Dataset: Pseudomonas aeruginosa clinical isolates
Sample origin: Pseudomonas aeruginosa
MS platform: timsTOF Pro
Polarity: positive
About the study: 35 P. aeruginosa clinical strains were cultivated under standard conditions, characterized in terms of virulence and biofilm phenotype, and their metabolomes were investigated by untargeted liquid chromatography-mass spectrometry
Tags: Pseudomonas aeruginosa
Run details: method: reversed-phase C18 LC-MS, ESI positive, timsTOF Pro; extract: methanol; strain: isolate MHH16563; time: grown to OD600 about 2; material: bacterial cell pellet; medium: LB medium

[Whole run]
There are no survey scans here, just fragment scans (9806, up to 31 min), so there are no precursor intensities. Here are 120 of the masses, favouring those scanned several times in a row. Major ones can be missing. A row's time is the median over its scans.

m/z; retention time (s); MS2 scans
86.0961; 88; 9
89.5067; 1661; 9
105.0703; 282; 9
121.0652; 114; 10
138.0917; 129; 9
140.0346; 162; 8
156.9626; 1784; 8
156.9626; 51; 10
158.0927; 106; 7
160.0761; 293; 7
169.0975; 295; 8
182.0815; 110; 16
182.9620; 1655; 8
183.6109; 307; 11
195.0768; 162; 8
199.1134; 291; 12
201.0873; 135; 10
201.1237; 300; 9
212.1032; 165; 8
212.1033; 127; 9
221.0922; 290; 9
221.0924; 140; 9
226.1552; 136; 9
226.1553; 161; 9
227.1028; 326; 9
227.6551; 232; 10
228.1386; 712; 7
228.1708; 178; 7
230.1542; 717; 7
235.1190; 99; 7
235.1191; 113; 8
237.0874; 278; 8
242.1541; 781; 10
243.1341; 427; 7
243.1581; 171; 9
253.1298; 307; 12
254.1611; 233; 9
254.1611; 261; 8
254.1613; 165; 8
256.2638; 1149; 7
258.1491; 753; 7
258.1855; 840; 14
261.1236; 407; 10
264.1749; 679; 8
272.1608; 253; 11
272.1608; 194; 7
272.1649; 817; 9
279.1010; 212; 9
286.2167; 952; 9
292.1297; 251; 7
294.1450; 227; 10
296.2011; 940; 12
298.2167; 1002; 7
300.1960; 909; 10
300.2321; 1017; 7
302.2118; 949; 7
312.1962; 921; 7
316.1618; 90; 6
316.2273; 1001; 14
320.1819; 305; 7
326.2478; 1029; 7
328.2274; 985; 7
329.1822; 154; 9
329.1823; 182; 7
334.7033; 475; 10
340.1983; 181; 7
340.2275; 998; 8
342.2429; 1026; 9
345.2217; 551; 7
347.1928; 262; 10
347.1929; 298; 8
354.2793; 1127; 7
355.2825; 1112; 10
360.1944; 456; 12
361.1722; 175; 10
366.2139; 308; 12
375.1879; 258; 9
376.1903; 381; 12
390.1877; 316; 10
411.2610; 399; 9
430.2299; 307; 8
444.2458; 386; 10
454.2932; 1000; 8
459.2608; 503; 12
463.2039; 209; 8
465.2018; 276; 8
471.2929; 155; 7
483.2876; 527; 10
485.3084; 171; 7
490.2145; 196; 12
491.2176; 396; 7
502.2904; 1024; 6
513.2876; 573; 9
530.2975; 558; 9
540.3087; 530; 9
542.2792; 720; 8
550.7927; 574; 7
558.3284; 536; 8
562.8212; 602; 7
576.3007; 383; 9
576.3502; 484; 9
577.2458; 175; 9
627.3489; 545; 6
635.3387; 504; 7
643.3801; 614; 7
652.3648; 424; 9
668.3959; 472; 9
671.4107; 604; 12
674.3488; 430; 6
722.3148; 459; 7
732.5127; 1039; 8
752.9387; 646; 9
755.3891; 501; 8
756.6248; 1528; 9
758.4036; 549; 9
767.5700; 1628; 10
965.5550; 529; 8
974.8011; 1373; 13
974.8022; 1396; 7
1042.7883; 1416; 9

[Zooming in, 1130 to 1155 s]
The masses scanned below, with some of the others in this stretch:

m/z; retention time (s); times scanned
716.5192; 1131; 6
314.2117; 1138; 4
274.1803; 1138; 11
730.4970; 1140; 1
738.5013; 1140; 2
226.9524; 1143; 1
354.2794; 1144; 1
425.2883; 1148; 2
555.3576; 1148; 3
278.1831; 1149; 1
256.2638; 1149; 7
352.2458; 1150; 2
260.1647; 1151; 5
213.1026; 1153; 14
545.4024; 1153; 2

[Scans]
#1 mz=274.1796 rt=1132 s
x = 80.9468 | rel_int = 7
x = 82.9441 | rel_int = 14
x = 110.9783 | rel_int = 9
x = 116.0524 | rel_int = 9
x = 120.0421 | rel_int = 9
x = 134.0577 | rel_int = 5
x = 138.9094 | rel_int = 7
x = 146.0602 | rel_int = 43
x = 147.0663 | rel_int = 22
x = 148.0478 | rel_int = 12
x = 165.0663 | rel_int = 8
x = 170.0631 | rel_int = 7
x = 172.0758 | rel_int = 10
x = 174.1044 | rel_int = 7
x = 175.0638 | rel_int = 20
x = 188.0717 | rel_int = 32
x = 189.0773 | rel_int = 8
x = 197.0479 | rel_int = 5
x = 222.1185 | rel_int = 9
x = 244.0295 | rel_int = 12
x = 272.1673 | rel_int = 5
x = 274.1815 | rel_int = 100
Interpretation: Ion C17H24NO2+, likely [M+H]+ of C17H23NO2; structure open.

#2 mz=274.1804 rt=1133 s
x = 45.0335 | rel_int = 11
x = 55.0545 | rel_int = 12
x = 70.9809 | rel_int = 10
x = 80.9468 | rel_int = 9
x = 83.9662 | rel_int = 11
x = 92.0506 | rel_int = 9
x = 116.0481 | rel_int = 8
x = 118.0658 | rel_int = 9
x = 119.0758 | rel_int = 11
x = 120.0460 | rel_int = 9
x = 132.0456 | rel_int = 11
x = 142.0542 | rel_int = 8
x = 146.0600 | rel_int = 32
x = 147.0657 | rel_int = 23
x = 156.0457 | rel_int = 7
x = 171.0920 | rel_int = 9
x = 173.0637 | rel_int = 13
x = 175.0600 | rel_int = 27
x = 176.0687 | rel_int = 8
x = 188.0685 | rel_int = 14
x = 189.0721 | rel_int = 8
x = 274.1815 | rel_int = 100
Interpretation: Ion C17H24NO2+, likely [M+H]+ of C17H23NO2; structure open.

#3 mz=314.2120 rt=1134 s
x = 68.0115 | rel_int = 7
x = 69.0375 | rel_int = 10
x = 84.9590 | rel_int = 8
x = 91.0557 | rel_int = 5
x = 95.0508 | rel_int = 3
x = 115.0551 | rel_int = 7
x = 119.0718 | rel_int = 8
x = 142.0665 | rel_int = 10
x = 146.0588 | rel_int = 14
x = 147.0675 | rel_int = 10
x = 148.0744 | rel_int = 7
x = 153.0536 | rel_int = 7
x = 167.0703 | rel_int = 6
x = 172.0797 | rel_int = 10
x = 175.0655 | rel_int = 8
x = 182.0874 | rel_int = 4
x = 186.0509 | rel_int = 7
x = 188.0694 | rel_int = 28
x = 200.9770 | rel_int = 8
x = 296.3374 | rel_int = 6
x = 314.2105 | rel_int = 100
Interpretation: Tentative composition C20H28NO2+.

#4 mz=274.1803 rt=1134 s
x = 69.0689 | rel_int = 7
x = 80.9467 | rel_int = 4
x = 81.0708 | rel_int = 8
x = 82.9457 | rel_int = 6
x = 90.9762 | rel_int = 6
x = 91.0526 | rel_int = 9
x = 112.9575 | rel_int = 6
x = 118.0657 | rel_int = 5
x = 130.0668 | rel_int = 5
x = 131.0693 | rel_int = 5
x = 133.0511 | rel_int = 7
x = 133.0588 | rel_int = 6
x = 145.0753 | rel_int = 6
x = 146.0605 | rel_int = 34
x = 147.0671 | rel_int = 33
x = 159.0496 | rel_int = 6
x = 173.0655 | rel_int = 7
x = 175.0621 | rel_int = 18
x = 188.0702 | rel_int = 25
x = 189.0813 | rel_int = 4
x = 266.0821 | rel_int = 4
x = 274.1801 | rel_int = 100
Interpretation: Ion C17H24NO2+, likely [M+H]+ of C17H23NO2; structure open.

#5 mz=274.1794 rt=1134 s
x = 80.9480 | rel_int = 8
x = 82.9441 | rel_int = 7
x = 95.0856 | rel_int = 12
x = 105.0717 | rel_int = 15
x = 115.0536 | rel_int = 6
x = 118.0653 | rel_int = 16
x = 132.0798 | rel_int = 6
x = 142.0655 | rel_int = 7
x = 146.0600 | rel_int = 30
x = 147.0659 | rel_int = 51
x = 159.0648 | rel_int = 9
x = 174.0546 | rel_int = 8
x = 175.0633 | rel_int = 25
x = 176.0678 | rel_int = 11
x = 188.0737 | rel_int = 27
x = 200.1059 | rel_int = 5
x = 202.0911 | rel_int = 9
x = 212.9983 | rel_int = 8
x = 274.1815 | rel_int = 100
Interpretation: Tentative composition C17H24NO2+.

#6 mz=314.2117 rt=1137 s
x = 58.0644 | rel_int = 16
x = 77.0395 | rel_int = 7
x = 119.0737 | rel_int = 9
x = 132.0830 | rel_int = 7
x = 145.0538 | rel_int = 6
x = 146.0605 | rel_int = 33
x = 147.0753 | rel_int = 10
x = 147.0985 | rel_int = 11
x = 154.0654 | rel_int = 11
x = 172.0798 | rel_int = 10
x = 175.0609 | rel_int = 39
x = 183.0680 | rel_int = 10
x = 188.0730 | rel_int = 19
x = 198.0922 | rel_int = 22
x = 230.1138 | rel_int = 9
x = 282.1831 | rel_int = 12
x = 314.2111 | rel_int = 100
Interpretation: Ion C20H28NO2+, likely [M+H]+ of C20H27NO2; structure open.

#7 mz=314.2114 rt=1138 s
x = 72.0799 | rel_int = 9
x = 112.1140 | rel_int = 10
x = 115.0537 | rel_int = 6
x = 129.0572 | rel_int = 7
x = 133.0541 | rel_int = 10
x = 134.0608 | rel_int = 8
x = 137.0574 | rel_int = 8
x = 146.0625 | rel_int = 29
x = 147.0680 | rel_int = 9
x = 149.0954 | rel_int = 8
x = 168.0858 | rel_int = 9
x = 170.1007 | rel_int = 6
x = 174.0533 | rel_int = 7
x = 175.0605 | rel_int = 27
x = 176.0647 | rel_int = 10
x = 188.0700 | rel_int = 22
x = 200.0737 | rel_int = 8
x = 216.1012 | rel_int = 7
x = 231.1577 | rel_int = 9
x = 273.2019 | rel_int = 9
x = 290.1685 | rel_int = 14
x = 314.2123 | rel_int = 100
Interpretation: Tentative composition C20H28NO2+.

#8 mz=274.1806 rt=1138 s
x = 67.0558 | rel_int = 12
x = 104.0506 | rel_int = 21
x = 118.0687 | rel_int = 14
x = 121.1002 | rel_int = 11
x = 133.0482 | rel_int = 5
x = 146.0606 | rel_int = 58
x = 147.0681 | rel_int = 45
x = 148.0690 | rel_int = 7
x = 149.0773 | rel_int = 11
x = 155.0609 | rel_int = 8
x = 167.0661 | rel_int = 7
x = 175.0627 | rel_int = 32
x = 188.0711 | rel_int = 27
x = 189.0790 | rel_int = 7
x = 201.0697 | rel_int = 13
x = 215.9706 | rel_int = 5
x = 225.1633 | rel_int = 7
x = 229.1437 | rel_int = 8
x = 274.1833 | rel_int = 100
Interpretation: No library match. Tentative formulas, best first: C17H24NO2+, score 0.80. If right, neutral C17H23NO2, [M+H]+. Assuming C17H24NO2+: fragments: 188.0711 C11H10NO2+, 146.0606 C9H8NO+, 104.0506 C7H6N+.

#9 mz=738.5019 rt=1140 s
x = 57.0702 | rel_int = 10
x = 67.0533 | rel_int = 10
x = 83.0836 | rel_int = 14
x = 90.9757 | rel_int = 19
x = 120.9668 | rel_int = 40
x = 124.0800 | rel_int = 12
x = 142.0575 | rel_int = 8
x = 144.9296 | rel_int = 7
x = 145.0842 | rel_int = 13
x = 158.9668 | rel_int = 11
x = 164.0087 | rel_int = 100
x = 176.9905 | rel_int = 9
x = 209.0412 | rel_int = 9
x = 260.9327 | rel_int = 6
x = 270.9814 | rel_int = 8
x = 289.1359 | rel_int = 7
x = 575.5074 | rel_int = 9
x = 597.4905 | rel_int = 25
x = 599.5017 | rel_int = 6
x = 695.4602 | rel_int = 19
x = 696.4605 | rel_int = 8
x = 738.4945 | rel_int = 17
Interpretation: Tentative composition C39H74NNaO8P+. This ion alone may not settle the call.

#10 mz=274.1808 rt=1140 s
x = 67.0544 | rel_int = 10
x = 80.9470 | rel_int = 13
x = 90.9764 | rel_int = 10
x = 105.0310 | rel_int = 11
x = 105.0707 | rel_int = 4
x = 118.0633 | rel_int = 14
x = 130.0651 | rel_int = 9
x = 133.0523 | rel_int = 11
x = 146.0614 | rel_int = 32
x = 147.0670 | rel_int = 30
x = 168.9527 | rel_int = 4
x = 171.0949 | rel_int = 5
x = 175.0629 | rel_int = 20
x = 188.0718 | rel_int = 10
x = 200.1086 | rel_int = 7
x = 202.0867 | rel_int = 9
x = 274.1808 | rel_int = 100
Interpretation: Ion C17H24NO2+, likely [M+H]+ of C17H23NO2; structure open.

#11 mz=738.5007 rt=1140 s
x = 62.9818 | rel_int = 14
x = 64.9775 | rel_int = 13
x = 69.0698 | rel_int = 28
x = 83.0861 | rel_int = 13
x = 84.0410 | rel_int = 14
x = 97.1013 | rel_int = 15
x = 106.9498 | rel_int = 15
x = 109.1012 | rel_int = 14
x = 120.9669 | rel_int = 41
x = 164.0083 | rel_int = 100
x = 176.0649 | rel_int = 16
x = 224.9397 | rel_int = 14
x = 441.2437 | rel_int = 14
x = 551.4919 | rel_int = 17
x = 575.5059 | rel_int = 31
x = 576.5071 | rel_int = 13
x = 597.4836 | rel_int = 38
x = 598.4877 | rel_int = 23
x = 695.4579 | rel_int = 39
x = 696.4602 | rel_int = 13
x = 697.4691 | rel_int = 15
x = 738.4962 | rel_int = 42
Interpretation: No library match. No formula scored well. Mass differences fit C2H8NO4P to 597.4836. Fragments with one fitting formula: 109.1012 C8H13+, 97.1013 C7H13+, 83.0861 C6H11+, 69.0698 C5H9+.

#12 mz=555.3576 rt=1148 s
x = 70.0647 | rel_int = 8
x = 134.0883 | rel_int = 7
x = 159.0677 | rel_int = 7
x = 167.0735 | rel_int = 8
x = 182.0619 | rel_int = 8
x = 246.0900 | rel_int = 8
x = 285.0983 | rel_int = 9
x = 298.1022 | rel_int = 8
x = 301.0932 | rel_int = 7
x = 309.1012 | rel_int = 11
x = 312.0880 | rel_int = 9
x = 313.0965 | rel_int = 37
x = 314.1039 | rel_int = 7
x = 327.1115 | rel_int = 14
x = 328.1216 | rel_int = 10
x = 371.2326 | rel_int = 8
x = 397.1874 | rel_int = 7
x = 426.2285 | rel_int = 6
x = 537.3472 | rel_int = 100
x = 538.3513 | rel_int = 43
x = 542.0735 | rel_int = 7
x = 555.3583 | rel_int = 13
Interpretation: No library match. No formula scored well. Mass differences fit H2O to 537.3472. Fragments with one fitting formula: 70.0647 C4H8N+.

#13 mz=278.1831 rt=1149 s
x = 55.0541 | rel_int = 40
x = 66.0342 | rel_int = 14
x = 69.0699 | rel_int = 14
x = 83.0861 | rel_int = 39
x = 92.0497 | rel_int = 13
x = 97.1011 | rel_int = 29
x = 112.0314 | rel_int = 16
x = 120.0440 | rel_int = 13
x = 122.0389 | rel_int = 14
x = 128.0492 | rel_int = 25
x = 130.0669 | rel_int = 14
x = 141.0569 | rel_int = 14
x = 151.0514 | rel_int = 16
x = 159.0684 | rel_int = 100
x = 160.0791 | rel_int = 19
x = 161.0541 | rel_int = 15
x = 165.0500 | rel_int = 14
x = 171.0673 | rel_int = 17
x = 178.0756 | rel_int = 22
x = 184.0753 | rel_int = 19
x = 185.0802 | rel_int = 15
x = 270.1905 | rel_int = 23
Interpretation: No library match. No formula scored well. Fragments with one fitting formula: 97.1011 C7H13+, 83.0861 C6H11+, 69.0699 C5H9+, 66.0342 C4H4N+, 55.0541 C4H7+.

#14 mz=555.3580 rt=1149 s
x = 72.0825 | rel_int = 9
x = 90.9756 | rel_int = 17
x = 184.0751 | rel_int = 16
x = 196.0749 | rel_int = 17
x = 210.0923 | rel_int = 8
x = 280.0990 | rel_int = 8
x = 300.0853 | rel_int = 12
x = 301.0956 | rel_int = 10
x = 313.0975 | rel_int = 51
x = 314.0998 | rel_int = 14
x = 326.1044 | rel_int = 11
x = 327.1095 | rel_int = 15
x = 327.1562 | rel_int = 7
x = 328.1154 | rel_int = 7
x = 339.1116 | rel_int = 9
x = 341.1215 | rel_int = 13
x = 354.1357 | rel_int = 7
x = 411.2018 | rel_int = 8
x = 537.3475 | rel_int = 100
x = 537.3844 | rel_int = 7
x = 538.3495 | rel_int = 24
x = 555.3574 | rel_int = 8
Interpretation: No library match. Tentative formulas, best first: C28H51N4O5S+, score 0.17. Mass differences fit H2O to 537.3475.

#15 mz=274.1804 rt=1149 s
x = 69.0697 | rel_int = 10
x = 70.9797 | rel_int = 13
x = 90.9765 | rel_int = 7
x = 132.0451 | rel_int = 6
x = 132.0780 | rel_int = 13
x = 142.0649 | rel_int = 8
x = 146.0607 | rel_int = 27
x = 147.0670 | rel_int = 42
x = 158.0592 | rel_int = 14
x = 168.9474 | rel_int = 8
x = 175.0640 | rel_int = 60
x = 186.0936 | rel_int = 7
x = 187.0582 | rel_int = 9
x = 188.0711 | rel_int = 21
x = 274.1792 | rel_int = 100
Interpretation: Ion C17H24NO2+, likely [M+H]+ of C17H23NO2; structure open.
Fragment ions: m/z 69.0697 C5H9+ | m/z 132.0451 C8H6NO+ loss of C9H18O | m/z 142.0649 C10H8N+ loss of C7H16O2 | m/z 146.0607 C9H8NO+ loss of C8H16O | m/z 175.0640 C10H9NO2+• | m/z 188.0711 C11H10NO2+ loss of C6H14 | m/z 274.1792 C17H24NO2+ precursor
Candidates for C17H23NO2 [M+H]+, with the chance of each: 3-hydroxy-2-octyl-1H-quinolin-4-one, CCCCCCCCc1nc2ccccc2c(O)c1O (in silico): 0.07 | 4-hydroxy-3-octyl-1H-quinolin-2-one, CCCCCCCCc1c(O)c2ccccc2[nH]c1=O: 0.04 | other: 0.89

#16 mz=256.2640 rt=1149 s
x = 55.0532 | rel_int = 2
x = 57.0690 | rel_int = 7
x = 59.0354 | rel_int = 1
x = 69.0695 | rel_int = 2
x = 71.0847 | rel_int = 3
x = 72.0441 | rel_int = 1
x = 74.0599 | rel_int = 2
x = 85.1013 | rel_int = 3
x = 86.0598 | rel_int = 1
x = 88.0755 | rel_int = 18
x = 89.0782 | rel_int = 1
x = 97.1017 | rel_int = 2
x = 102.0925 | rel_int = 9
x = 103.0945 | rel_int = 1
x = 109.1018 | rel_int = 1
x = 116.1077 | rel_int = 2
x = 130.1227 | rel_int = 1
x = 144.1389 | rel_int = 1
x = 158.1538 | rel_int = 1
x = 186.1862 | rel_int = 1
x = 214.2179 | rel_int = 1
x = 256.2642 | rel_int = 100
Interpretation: Likely Palmitamide, CCCCCCCCCCCCCCCC(N)=O or a close isomer (C16H33NO, [M+H]+). Likely class: Fatty Acyls.
Fragment ions: m/z 57.0690 C4H9+ loss of C12H25NO | m/z 69.0695 C5H9+ loss of C11H25NO | m/z 71.0847 C5H11+ loss of C11H23NO | m/z 72.0441 C3H6NO+ loss of C13H28 | m/z 74.0599 C3H8NO+ loss of C13H26 | m/z 85.1013 C6H13+ loss of C10H21NO | m/z 86.0598 C4H8NO+ loss of C12H26 | m/z 88.0755 C4H10NO+ loss of C12H24 | m/z 97.1017 C7H13+ loss of C9H21NO | m/z 102.0925 C5H12NO+ loss of C11H22 | m/z 109.1018 C8H13+ | m/z 116.1077 C6H14NO+ loss of C10H20 | m/z 130.1227 C7H16NO+ loss of C9H18 | m/z 144.1389 C8H18NO+ loss of C8H16 | m/z 158.1538 C9H20NO+ loss of C7H14 | m/z 186.1862 C11H24NO+ loss of C5H10 | m/z 214.2179 C13H28NO+ loss of C3H6 | m/z 256.2642 C16H34NO+ precursor

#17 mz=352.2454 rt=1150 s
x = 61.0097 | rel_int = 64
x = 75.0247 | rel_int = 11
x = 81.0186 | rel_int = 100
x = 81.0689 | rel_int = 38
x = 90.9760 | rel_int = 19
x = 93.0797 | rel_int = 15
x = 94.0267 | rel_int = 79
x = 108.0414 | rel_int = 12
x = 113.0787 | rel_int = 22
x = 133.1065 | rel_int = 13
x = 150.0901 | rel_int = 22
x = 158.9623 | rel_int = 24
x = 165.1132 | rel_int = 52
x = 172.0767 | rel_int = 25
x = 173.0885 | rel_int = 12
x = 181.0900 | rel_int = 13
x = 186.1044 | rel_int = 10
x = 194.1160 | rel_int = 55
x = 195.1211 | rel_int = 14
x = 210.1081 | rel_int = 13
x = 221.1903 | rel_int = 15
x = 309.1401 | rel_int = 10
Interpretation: Ion C18H35NNaO4+, likely [M+Na]+ of C18H35NO4; structure open. A better scan would help confirm this.
Fragment ions: m/z 94.0267 C3H5NNaO+ | m/z 108.0414 C4H7NNaO+ | m/z 150.0901 C7H13NNaO+ | m/z 165.1132 C7H17O4+ loss of C11H18NNa | m/z 194.1160 C9H17NNaO2+ loss of C9H18O2 | m/z 221.1903 C15H25O+
Candidates for C18H35NO4 [M+Na]+, with the chance of each: CCCCCCCCC1OOC(CCCCCCCC(N)=O)O1 (in silico): 0.14 | other: 0.86

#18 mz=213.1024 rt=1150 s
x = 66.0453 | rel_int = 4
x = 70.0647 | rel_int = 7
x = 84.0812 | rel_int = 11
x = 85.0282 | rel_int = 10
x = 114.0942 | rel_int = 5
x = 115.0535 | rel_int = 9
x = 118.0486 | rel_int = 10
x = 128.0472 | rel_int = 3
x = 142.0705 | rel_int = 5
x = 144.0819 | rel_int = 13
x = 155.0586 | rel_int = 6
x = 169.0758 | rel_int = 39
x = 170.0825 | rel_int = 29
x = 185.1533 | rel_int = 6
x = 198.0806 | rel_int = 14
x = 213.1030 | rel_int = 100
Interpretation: Composition C13H13N2O+; not identified further. A better scan would help confirm this.

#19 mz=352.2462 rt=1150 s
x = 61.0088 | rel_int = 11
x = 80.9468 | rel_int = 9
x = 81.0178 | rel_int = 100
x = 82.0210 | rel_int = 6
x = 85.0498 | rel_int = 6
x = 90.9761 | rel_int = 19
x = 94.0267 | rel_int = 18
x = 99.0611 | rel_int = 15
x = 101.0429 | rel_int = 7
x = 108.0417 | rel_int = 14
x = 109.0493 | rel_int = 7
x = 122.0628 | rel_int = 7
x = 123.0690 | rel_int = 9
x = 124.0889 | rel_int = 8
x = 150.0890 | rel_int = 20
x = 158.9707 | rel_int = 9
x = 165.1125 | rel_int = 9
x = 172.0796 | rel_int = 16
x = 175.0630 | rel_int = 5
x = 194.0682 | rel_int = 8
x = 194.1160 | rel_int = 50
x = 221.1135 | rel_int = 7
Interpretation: Ion C18H35NNaO4+, likely [M+Na]+ of C18H35NO4; structure open.
Fragment ions: m/z 94.0267 C3H5NNaO+ | m/z 108.0417 C4H7NNaO+ | m/z 109.0493 C3H9O4+ | m/z 150.0890 C7H13NNaO+ | m/z 165.1125 C7H17O4+ loss of C11H18NNa | m/z 194.1160 C9H17NNaO2+ loss of C9H18O2
Candidates for C18H35NO4 [M+Na]+, with the chance of each: CCCCCCCCC1OOC(CCCCCCCC(N)=O)O1 (in silico): 0.19 | other: 0.81

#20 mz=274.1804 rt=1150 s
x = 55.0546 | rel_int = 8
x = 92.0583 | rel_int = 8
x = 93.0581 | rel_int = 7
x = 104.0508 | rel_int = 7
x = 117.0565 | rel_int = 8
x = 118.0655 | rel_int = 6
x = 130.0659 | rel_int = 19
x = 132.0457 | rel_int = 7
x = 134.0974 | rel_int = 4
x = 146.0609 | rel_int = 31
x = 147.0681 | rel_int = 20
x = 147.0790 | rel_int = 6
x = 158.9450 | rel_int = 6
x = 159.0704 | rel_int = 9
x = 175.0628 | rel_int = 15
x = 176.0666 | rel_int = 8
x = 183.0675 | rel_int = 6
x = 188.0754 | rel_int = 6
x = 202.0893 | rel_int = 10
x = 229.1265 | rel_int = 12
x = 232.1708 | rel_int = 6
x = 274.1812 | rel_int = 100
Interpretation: Ion C17H24NO2+, likely [M+H]+ of C17H23NO2; structure open.
Fragment ions: m/z 55.0546 C4H7+ | m/z 93.0581 C6H7N+• | m/z 118.0655 C8H8N+ loss of C9H16O2 | m/z 130.0659 C9H8N+ loss of C8H16O2 | m/z 134.0974 C9H12N+ loss of C8H12O2 | m/z 146.0609 C9H8NO+ loss of C8H16O | m/z 147.0681 C9H9NO+• | m/z 175.0628 C10H9NO2+• | m/z 232.1708 C15H22NO+ loss of C2H2O | m/z 274.1812 C17H24NO2+ precursor
Candidates for C17H23NO2 [M+H]+, with the chance of each: 3-hydroxy-2-octyl-1H-quinolin-4-one, CCCCCCCCc1nc2ccccc2c(O)c1O (in silico): 0.10 | 2-heptyl-1-methoxy-4(1H)-quinolinone, CCCCCCCc1cc(=O)c2ccccc2n1OC: 0.03 | other: 0.87

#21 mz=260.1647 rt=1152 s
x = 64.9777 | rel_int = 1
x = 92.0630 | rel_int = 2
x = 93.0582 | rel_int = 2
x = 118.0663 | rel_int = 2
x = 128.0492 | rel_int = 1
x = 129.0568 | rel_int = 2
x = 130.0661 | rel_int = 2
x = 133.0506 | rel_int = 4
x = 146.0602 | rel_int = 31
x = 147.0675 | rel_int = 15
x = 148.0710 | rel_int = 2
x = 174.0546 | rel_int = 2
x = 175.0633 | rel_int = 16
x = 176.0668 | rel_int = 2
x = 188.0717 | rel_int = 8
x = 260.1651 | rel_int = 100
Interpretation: Likely 2-heptyl-3-hydroxy-4(1H)-Quinolone, CCCCCCCc1nc2ccccc2c(O)c1O (C16H21NO2, [M+H]+). Likely class: Quinolines and derivatives.
Fragment ions: m/z 118.0663 C8H8N+ loss of C8H14O2 | m/z 128.0492 C9H6N+ loss of C7H16O2 | m/z 130.0661 C9H8N+ loss of C7H14O2 | m/z 146.0602 C9H8NO+ loss of C7H14O | m/z 147.0675 C9H9NO+• | m/z 174.0546 C10H8NO2+ from *Cc1nc2ccccc2c(O)c1O | m/z 175.0633 C10H9NO2+• | m/z 188.0717 C11H10NO2+ from *CCc1nc2ccccc2c(O)c1O | m/z 260.1651 C16H22NO2+ precursor
Candidates for C16H21NO2 [M+H]+, with the chance of each: 2-heptyl-3-hydroxy-4(1H)-Quinolone, CCCCCCCc1nc2ccccc2c(O)c1O: 0.71 | other: 0.29

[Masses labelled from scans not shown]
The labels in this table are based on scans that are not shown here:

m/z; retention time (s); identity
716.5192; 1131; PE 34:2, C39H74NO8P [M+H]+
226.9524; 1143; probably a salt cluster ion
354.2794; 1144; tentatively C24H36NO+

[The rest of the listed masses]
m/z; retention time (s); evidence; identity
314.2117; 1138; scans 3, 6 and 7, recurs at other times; probably C20H27NO2 [M+H]+ (perhaps background, or a peak's tail)
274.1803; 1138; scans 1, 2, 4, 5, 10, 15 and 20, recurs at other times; probably C17H23NO2 [M+H]+ (perhaps background, or a peak's tail)
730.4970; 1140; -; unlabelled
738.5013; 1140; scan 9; tentatively C39H74NNaO8P+
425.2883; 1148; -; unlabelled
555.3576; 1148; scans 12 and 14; unlabelled
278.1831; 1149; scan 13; unlabelled
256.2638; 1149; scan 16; likely Palmitamide or an isomer, C16H33NO [M+H]+, usually a lab contaminant
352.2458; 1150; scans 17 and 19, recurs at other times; probably C18H35NO4 [M+Na]+ (perhaps background, or a peak's tail)
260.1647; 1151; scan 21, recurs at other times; likely 2-heptyl-3-hydroxy-4(1H)-Quinolone, C16H21NO2 [M+H]+ (perhaps background, or a peak's tail)
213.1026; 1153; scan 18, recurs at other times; probably C13H13N2O+ (perhaps background, or a peak's tail)
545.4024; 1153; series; probably a PEG-type polymer or detergent, in a series with steps of C2H4O